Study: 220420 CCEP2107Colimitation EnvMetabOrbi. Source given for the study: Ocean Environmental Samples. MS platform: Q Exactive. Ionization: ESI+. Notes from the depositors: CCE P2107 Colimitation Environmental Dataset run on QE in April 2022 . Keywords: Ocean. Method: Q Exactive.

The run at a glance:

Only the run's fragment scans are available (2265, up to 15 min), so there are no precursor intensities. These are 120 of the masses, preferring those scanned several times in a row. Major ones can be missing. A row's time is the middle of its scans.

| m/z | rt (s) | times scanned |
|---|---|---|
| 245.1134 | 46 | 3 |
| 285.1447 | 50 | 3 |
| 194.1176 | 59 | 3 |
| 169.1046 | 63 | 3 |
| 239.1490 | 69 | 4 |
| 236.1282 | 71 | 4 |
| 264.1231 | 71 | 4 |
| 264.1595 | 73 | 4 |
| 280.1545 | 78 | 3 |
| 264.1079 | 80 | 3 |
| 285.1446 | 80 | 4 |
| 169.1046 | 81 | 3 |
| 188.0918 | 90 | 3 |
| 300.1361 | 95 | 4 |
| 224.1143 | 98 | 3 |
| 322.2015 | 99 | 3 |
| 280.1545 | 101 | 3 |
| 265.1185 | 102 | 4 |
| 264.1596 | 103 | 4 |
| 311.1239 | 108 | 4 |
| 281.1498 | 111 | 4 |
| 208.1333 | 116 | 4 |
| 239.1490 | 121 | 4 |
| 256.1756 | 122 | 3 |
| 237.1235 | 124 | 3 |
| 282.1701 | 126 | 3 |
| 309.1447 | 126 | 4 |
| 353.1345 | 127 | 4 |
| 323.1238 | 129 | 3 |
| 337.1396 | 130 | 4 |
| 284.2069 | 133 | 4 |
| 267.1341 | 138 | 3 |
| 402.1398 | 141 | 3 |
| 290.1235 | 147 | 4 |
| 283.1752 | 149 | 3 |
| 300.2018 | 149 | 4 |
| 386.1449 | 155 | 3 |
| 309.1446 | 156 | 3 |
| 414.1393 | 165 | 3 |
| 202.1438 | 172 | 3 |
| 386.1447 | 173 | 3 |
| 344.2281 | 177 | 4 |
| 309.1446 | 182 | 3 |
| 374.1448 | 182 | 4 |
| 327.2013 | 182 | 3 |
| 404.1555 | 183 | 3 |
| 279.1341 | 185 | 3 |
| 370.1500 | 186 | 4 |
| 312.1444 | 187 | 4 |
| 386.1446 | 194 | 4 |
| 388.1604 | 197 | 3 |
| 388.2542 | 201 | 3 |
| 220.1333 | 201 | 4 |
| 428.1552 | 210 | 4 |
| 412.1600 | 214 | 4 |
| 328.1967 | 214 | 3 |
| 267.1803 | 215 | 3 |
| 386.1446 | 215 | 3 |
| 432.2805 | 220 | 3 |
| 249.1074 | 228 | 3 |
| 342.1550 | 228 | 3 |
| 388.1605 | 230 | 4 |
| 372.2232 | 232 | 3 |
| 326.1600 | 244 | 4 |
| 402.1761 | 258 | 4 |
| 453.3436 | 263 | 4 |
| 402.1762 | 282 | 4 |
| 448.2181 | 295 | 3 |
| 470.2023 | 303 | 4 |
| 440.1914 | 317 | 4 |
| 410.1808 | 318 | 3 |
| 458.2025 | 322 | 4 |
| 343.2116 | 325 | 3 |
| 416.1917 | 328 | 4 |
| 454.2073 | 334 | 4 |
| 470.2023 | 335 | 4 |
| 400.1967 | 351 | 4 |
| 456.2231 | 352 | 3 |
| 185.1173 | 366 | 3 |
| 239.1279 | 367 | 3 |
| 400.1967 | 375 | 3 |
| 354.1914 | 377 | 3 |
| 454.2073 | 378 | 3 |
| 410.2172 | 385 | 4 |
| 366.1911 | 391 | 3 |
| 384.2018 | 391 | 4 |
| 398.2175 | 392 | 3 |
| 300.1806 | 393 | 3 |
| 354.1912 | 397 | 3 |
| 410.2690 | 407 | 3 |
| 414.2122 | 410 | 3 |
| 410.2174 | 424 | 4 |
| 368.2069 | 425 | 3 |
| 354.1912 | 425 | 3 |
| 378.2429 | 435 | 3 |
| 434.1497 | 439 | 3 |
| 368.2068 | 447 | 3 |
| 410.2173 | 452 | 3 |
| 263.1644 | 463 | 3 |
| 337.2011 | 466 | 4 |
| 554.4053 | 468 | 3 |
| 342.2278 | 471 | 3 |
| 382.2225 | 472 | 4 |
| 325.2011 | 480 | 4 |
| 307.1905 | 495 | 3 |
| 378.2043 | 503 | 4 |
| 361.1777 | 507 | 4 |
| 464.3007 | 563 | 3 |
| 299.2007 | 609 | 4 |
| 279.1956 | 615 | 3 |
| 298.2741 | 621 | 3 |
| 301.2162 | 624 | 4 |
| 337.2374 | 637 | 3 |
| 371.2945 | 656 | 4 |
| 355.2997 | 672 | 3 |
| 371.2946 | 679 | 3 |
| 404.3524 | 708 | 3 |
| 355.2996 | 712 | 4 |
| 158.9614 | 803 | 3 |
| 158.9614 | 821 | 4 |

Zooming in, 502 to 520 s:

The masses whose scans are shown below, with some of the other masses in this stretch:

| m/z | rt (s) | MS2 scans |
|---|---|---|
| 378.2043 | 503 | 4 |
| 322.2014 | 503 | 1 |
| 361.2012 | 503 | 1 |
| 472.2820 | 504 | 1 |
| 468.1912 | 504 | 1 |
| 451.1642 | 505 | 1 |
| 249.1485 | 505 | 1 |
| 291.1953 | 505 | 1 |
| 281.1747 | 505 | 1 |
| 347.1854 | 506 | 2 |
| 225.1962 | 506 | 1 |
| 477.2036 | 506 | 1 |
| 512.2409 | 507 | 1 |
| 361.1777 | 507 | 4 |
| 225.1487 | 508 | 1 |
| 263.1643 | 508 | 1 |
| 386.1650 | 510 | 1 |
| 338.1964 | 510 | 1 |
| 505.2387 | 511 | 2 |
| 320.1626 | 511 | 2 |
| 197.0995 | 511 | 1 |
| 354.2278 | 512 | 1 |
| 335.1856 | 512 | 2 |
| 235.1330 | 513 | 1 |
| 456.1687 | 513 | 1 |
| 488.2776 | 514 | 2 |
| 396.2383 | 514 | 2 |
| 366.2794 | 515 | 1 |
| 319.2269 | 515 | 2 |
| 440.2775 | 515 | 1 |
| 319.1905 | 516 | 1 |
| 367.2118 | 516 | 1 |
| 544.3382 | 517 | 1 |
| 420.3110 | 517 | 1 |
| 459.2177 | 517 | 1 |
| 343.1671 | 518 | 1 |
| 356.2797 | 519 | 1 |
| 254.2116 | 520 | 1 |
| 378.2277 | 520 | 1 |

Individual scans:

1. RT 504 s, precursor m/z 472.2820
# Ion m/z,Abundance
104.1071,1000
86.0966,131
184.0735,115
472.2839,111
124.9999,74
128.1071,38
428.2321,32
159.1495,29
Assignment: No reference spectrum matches. Tentative formulas, best first: C24H43NO6P+ 0.34. Low-mass fragments fit 104.1071 C5H14NO+, 86.0966 C5H12N+.

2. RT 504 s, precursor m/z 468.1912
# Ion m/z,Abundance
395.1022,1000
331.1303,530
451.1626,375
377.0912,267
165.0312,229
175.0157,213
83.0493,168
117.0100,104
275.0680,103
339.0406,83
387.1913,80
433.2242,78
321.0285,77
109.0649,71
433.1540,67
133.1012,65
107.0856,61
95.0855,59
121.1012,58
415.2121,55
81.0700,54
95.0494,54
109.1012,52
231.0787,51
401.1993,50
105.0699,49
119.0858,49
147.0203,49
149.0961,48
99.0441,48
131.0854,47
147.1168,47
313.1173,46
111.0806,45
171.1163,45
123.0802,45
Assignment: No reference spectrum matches. No formula scored well. Low-mass fragments fit 109.1012 C8H13+, 109.0649 C7H9O+, 107.0856 C8H11+, 95.0855 C7H11+, 95.0494 C6H7O+, 83.0493 C5H7O+, 81.0700 C6H9+.

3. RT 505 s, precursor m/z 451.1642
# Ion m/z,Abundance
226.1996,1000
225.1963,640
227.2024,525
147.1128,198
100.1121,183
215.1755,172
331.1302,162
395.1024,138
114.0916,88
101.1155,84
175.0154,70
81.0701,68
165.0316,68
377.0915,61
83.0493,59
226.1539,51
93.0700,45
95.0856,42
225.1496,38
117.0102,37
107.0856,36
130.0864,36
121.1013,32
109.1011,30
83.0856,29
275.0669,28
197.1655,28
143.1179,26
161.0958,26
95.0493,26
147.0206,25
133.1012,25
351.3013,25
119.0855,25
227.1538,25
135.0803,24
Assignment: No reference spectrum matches. No formula scored well. Losses from the precursor: C4H8 to 395.1024. Low-mass fragments fit 147.1128 C6H15N2O2+, 114.0916 C6H12NO+, 100.1121 C6H14N+, 83.0493 C5H7O+, 81.0701 C6H9+.

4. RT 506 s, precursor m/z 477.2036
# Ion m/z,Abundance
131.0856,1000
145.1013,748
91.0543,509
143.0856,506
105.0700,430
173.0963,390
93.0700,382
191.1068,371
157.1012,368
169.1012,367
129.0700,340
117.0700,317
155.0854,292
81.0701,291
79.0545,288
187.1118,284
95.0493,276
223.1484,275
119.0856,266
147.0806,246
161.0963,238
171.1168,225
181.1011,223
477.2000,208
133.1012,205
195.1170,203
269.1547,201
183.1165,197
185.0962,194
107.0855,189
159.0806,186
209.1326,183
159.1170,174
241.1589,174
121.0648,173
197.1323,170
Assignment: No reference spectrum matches. Tentative formulas, best first: C25H34O7P+ 0.37. Low-mass fragments fit 171.1168 C13H15+, 169.1012 C13H13+, 159.1170 C12H15+, 157.1012 C12H13+, 155.0854 C12H11+, 145.1013 C11H13+, 143.0856 C11H11+, 131.0856 C10H11+, 129.0700 C10H9+, 121.0648 C8H9O+, 119.0856 C9H11+, 117.0700 C9H9+, 107.0855 C8H11+, 105.0700 C8H9+, 95.0493 C6H7O+, 93.0700 C7H9+, 91.0543 C7H7+, 81.0701 C6H9+, 79.0545 C6H7+.

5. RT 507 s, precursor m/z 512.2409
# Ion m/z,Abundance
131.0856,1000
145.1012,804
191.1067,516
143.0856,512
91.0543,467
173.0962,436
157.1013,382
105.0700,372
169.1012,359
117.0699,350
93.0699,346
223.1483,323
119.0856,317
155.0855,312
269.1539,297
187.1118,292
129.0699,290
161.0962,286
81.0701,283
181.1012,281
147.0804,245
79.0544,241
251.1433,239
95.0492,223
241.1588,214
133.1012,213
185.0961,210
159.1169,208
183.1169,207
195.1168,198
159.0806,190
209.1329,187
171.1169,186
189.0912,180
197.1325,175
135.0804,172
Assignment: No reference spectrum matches. Tentative formulas, best first: C25H39NO8P+ 0.71. The first would be C25H38NO8P as [M+H]+. Under C25H39NO8P+: assigned ions: 269.1539 C18H21O2+, 251.1433 C18H19O+, 241.1588 C17H21O+, 223.1483 C17H19+, 209.1329 C16H17+, 197.1325 C15H17+, 195.1168 C15H15+, 191.1067 C12H15O2+, 189.0912 C12H13O2+, 187.1118 C13H15O+, 185.0961 C13H13O+, 183.1169 C14H15+, 181.1012 C14H13+, 173.0962 C12H13O+, 171.1169 C13H15+, 169.1012 C13H13+, 161.0962 C11H13O+, 159.1169 C12H15+, 159.0806 C11H11O+, 157.1013 C12H13+, 155.0855 C12H11+, 147.0804 C10H11O+, 145.1012 C11H13+, 143.0856 C11H11+, 135.0804 C9H11O+, 131.0856 C10H11+, 129.0699 C10H9+, 119.0856 C9H11+, 117.0699 C9H9+, 105.0700 C8H9+, 95.0492 C6H7O+, 93.0699 C7H9+, 91.0543 C7H7+, 81.0701 C6H9+, 79.0544 C6H7+.

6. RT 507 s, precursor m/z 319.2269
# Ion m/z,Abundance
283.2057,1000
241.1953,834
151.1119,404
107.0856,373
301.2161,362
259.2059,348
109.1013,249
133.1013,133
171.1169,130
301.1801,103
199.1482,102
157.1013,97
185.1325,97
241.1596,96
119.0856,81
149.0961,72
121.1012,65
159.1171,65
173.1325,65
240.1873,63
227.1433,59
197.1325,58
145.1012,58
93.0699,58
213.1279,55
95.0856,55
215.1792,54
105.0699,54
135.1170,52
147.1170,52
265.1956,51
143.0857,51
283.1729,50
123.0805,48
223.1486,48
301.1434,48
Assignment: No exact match. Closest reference: 9-acetyl-17-hydroxy-10,14-dimethyl-20-oxahexacyclo[11.9.0.0<2,10>.0<4,9>.0<14, 19>.0<19,21>]docosane, CC(=O)C12CCCCC1CC1C3CC4OC45CC(O)CCC5(C)C3CCC12C ([M+H]+ 387.2894), shifted by -68.0626 (-C5H8). Ion C20H31O3+, neutral C20H30O3. The scaffold is a hypothesis.
Peak assignments:
  93.0699 = C7H9+
  95.0856 = C7H11+
  105.0699 = C8H9+
  107.0856 = C8H11+
  109.1013 = C8H13+
  119.0856 = C9H11+
  123.0805 = C8H11O+
  135.1170 = C10H15+
  143.0857 = C11H11+
  145.1012 = C11H13+
  147.1170 = C11H15+
  149.0961 = C10H13O+
  151.1119 = C10H15O+
  157.1013 = C12H13+
  159.1171 = C12H15+
  171.1169 = C13H15+
  173.1325 = C13H17+
  185.1325 = C14H17+
  199.1482 = C15H19+
  215.1792 = C16H23+
  241.1953 = C18H25+ loss of C2H6O3
  259.2059 = C18H27O+ loss of C2H4O2
  265.1956 = C20H25+ loss of 3 H2O
  283.2057 = C20H27O+ loss of 2 H2O
  301.2161 = C20H29O2+ loss of H2O

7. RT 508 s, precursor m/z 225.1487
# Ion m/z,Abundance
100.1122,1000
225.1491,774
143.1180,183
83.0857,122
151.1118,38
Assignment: The ion is C13H21O3+. This scan alone may not settle the call.

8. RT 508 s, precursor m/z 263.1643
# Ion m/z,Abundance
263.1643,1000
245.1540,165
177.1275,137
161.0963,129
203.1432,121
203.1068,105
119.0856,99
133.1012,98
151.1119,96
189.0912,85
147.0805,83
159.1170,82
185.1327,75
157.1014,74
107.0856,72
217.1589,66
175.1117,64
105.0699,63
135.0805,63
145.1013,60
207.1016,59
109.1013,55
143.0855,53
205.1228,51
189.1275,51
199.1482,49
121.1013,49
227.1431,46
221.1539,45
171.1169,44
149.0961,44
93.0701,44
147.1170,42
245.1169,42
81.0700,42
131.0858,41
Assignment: Level 3: related to the [M+H-H2O]+ ion of Walleminone, C=C1CC(O)C(O)C(C)C(=O)CC2C1CC2(C)C, with +CO (+27.9949 Da). Ion formula C16H23O3+. The formula is firmer than the structure.
Peak assignments:
  81.0700 = C6H9+
  93.0701 = C7H9+
  105.0699 = C8H9+
  107.0856 = C8H11+
  109.1013 = C8H13+
  119.0856 = C9H11+
  131.0858 = C10H11+
  135.0805 = C9H11O+
  143.0855 = C11H11+
  145.1013 = C11H13+
  147.0805 = C10H11O+
  147.1170 = C11H15+
  149.0961 = C10H13O+
  151.1119 = C10H15O+
  157.1014 = C12H13+
  159.1170 = C12H15+
  161.0963 = C11H13O+
  171.1169 = C13H15+ loss of C3H8O3
  175.1117 = C12H15O+ loss of C4H8O2
  177.1275 = C12H17O+ loss of C4H6O2
  189.0912 = C12H13O2+ loss of C4H10O
  189.1275 = C13H17O+ loss of C3H6O2
  199.1482 = C15H19+ loss of CH2O2 + H2O
  203.1068 = C13H15O2+ loss of C3H8O
  203.1432 = C14H19O+ loss of C2H4O2
  205.1228 = C13H17O2+ loss of C3H6O
  207.1016 = C12H15O3+ loss of C4H8
  217.1589 = C15H21O+ loss of CH2O2
  227.1431 = C16H19O+ loss of 2 H2O
  245.1540 = C16H21O2+ loss of H2O
  263.1643 = C16H23O3+ (precursor)

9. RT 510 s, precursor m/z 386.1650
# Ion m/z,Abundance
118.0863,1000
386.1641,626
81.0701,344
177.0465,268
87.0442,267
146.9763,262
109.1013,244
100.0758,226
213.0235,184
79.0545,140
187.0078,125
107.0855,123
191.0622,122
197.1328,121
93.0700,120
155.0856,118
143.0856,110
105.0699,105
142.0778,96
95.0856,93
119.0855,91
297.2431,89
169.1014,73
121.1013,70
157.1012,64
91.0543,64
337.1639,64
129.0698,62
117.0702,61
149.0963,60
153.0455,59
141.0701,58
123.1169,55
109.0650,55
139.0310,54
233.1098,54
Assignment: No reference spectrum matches. Tentative formulas, best first: C20H30Cl2NO2+ 0.29. Low-mass fragments fit 169.1014 C13H13+, 157.1012 C12H13+, 155.0856 C12H11+, 149.0963 C10H13O+, 143.0856 C11H11+, 141.0701 C11H9+, 129.0698 C10H9+, 123.1169 C9H15+, 119.0855 C9H11+, 118.0863 C5H12NO2+, 117.0702 C9H9+, 109.1013 C8H13+, 109.0650 C7H9O+, 107.0855 C8H11+, 105.0699 C8H9+, 100.0758 C5H10NO+, 95.0856 C7H11+, 93.0700 C7H9+, 91.0543 C7H7+, 87.0442 C4H7O2+, 81.0701 C6H9+, 79.0545 C6H7+.

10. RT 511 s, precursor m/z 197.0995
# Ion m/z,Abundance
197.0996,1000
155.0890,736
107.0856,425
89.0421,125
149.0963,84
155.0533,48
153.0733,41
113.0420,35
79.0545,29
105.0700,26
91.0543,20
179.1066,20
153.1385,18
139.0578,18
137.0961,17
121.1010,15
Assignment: The ion is C11H17OS+. Confidence 0.92.
Peak assignments:
  89.0421 = C4H9S+
  107.0856 = C8H11+ loss of C3H6OS
  113.0420 = C6H9S+ loss of C5H8O
  149.0963 = C10H13O+ loss of CH4S
  153.0733 = C9H13S+ loss of C2H4O
  155.0533 = C8H11OS+ loss of C3H6
  155.0890 = C9H15S+ loss of C2H2O
  197.0996 = C11H17OS+ (precursor)

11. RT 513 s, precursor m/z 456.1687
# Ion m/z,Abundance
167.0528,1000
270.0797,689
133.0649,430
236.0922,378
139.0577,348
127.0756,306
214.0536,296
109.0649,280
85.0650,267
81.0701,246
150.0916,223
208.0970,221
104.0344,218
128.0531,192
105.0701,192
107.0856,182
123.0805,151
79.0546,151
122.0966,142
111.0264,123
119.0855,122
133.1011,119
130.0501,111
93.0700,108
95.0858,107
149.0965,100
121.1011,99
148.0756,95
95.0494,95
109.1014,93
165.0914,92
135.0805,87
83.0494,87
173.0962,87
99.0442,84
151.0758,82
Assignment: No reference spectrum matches. Tentative formulas, best first: C21H30NO8S+ 0.82. Under C21H30NO8S+: fragments: 270.0797 C12H16NO4S+, 236.0922 C12H14NO4+, 214.0536 C9H12NO3S+, 208.0970 C11H14NO3+, 173.0962 C12H13O+, 167.0528 C9H11OS+, 165.0914 C10H13O2+, 151.0758 C9H11O2+, 150.0916 C9H12NO+, 149.0965 C10H13O+, 139.0577 C8H11S+, 135.0805 C9H11O+, 133.0649 C9H9O+, 127.0756 C7H11O2+, 123.0805 C8H11O+, 119.0855 C9H11+, 111.0264 C6H7S+, 109.1014 C8H13+, 109.0649 C7H9O+, 107.0856 C8H11+, 105.0701 C8H9+, 99.0442 C5H7O2+, 95.0858 C7H11+, 95.0494 C6H7O+, 93.0700 C7H9+, 85.0650 C5H9O+, 83.0494 C5H7O+, 81.0701 C6H9+, 79.0546 C6H7+.

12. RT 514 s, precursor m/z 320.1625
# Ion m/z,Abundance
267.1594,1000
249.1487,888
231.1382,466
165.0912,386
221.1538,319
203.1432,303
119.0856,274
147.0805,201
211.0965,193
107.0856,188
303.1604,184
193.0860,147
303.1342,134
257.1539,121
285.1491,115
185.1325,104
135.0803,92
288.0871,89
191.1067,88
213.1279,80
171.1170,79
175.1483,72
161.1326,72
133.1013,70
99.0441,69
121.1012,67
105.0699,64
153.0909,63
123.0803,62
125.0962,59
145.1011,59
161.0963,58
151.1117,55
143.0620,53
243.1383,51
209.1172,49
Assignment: Tentative composition C15H27ClNO4+. Confidence 0.75.
Peak assignments:
  99.0441 = C5H7O2+
  105.0699 = C8H9+
  107.0856 = C8H11+
  119.0856 = C9H11+
  123.0803 = C8H11O+
  125.0962 = C8H13O+
  135.0803 = C9H11O+
  143.0620 = C8H12Cl+
  145.1011 = C11H13+
  147.0805 = C10H11O+
  151.1117 = C10H15O+
  153.0909 = C9H13O2+
  161.0963 = C11H13O+
  161.1326 = C12H17+
  165.0912 = C10H13O2+
  171.1170 = C13H15+
  175.1483 = C13H19+
  185.1325 = C14H17+
  191.1067 = C12H15O2+
  203.1432 = C14H19O+
  209.1172 = C12H17O3+
  221.1538 = C14H21O2+
  285.1491 = C15H24ClNO2+•

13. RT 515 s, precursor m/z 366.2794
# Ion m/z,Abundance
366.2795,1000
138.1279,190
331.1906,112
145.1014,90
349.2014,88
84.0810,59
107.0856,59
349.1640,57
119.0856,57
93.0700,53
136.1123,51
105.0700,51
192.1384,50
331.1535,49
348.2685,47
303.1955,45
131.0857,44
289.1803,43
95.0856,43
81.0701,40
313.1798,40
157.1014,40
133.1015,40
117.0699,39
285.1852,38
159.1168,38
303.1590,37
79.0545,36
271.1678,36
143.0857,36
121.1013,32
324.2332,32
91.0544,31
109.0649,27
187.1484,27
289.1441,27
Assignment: Likely formula C25H35NO ([M+H]+, ion C25H36NO+). This scan alone may not settle the call. Confidence 0.81.
Peak assignments:
  79.0545 = C6H7+
  81.0701 = C6H9+
  84.0810 = C5H10N+
  91.0544 = C7H7+
  93.0700 = C7H9+
  95.0856 = C7H11+
  105.0700 = C8H9+
  107.0856 = C8H11+
  109.0649 = C7H9O+
  117.0699 = C9H9+
  119.0856 = C9H11+
  131.0857 = C10H11+
  136.1123 = C9H14N+
  138.1279 = C9H16N+
  143.0857 = C11H11+
  145.1014 = C11H13+
  157.1014 = C12H13+
  159.1168 = C12H15+
  187.1484 = C14H19+
  192.1384 = C12H18NO+
  324.2332 = C22H30NO+ loss of C3H6
  348.2685 = C25H34N+ loss of H2O
  366.2795 = C25H36NO+ (precursor)

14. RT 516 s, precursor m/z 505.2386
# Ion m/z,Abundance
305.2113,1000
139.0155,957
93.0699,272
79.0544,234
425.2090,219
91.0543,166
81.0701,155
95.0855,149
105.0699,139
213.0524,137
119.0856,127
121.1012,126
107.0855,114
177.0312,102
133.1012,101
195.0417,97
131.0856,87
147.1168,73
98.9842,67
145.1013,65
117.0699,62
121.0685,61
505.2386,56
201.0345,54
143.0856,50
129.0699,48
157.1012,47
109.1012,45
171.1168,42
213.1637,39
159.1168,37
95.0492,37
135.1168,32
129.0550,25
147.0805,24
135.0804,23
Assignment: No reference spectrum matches. No formula scored well. Low-mass fragments fit 147.1168 C11H15+, 145.1013 C11H13+, 143.0856 C11H11+, 131.0856 C10H11+, 119.0856 C9H11+, 117.0699 C9H9+, 107.0855 C8H11+, 105.0699 C8H9+, 95.0855 C7H11+, 93.0699 C7H9+, 91.0543 C7H7+, 81.0701 C6H9+, 79.0544 C6H7+.

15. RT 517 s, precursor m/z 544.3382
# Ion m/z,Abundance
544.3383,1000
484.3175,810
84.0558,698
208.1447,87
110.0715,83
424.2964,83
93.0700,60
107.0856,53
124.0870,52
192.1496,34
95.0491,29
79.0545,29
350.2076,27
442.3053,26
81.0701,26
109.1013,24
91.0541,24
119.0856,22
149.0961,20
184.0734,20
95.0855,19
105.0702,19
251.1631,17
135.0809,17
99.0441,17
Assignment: Likely formula C30H45N3O6 ([M+H]+, ion C30H46N3O6+). Confidence 0.86.
Peak assignments:
  84.0558 = C3H6N3+
  93.0700 = C7H9+
  107.0856 = C8H11+
  110.0715 = C5H8N3+
  124.0870 = C6H10N3+
  192.1496 = C11H18N3+
  208.1447 = C11H18N3O+
  424.2964 = C26H38N3O2+
  484.3175 = C28H42N3O4+ loss of C2H4O2
  544.3383 = C30H46N3O6+ (precursor)

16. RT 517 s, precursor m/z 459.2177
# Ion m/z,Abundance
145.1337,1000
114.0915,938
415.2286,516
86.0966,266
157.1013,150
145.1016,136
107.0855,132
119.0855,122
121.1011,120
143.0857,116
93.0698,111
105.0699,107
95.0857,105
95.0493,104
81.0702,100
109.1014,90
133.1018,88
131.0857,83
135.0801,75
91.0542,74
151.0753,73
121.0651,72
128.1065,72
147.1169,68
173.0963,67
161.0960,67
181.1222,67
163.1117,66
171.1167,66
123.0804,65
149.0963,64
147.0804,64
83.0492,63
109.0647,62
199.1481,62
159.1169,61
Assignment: Tentative composition C23H37Cl2N2O3+. Confidence 0.65.
Peak assignments:
  81.0702 = C6H9+
  83.0492 = C5H7O+
  86.0966 = C5H12N+
  91.0542 = C7H7+
  93.0698 = C7H9+
  95.0493 = C6H7O+
  95.0857 = C7H11+
  105.0699 = C8H9+
  107.0855 = C8H11+
  109.0647 = C7H9O+
  109.1014 = C8H13+
  114.0915 = C6H12NO+
  119.0855 = C9H11+
  121.0651 = C8H9O+
  123.0804 = C8H11O+
  128.1065 = C7H14NO+
  131.0857 = C10H11+
  135.0801 = C9H11O+
  143.0857 = C11H11+
  145.1016 = C11H13+
  145.1337 = C7H17N2O+
  147.0804 = C10H11O+
  147.1169 = C11H15+
  149.0963 = C10H13O+
  151.0753 = C9H11O2+
  157.1013 = C12H13+
  159.1169 = C12H15+
  161.0960 = C11H13O+
  163.1117 = C11H15O+
  171.1167 = C13H15+
  173.0963 = C12H13O+
  181.1222 = C11H17O2+
  199.1481 = C15H19+
  415.2286 = C22H37Cl2N2O+ loss of CO2

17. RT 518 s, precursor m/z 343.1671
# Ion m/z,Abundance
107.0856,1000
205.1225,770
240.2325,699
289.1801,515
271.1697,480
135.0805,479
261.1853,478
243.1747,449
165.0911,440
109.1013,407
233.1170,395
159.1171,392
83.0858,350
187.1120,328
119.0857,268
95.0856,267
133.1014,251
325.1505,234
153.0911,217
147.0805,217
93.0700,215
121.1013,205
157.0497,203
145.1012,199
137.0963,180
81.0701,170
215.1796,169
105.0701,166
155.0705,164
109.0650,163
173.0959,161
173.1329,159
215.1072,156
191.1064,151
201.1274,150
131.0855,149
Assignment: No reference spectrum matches. No formula scored well. Low-mass fragments fit 173.1329 C13H17+, 165.0911 C10H13O2+, 159.1171 C12H15+, 157.0497 C7H9O4+, 155.0705 C8H11O3+, 153.0911 C9H13O2+, 145.1012 C11H13+, 137.0963 C9H13O+, 135.0805 C9H11O+, 131.0855 C10H11+, 119.0857 C9H11+, 109.1013 C8H13+, 109.0650 C7H9O+, 107.0856 C8H11+, 105.0701 C8H9+, 95.0856 C7H11+, 93.0700 C7H9+, 83.0858 C6H11+, 81.0701 C6H9+.

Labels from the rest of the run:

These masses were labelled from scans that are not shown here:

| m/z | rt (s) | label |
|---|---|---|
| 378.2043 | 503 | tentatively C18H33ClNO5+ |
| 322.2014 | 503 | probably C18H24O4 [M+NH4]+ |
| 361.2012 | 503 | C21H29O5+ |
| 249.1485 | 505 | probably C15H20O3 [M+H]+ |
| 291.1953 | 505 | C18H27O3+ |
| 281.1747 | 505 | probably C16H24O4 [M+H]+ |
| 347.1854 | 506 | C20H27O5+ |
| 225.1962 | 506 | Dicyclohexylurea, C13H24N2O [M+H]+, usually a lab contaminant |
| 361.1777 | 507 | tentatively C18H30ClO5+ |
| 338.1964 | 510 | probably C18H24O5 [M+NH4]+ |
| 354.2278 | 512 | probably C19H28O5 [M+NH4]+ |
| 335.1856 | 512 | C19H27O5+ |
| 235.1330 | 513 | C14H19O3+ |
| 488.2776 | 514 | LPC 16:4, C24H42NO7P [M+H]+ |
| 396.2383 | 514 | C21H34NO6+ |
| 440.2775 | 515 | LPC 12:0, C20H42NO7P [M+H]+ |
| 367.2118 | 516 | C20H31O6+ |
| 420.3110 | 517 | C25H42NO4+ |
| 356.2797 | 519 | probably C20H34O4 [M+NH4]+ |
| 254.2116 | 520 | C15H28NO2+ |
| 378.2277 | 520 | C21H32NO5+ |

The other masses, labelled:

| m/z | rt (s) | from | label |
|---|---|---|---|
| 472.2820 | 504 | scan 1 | unlabelled |
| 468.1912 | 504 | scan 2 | unlabelled |
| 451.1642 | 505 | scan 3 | unlabelled |
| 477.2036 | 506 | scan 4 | unlabelled |
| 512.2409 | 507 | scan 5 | unlabelled |
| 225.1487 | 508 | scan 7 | probably C13H21O3+ |
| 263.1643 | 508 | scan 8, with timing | probably [M+H-H2O]+ of the molecule that gives 281.1747 (C16H24O4) |
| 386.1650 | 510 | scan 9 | unlabelled |
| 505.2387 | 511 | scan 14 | unlabelled |
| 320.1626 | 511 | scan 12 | tentatively C15H27ClNO4+ |
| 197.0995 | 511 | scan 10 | C11H17OS+ |
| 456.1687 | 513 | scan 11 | unlabelled |
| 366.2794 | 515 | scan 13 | probably C25H35NO [M+H]+ |
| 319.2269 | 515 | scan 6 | probably C20H30O3 [M+H]+ |
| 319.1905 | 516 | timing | probably [M+H-H2O]+ of the molecule that gives 354.2278 (C19H28O5) |
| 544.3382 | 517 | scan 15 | probably C30H45N3O6 [M+H]+ |
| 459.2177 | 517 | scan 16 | tentatively C23H37Cl2N2O3+ |
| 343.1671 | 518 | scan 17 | unlabelled |

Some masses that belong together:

- At 505 s, 2 masses probably come from one molecule, C16H24O4: 281.1747 [M+H]+ and 263.1643 [M+H-H2O]+.
- At 512 s, 2 masses probably come from one molecule, C19H28O5: 354.2278 [M+NH4]+ and 319.1905 [M+H-H2O]+.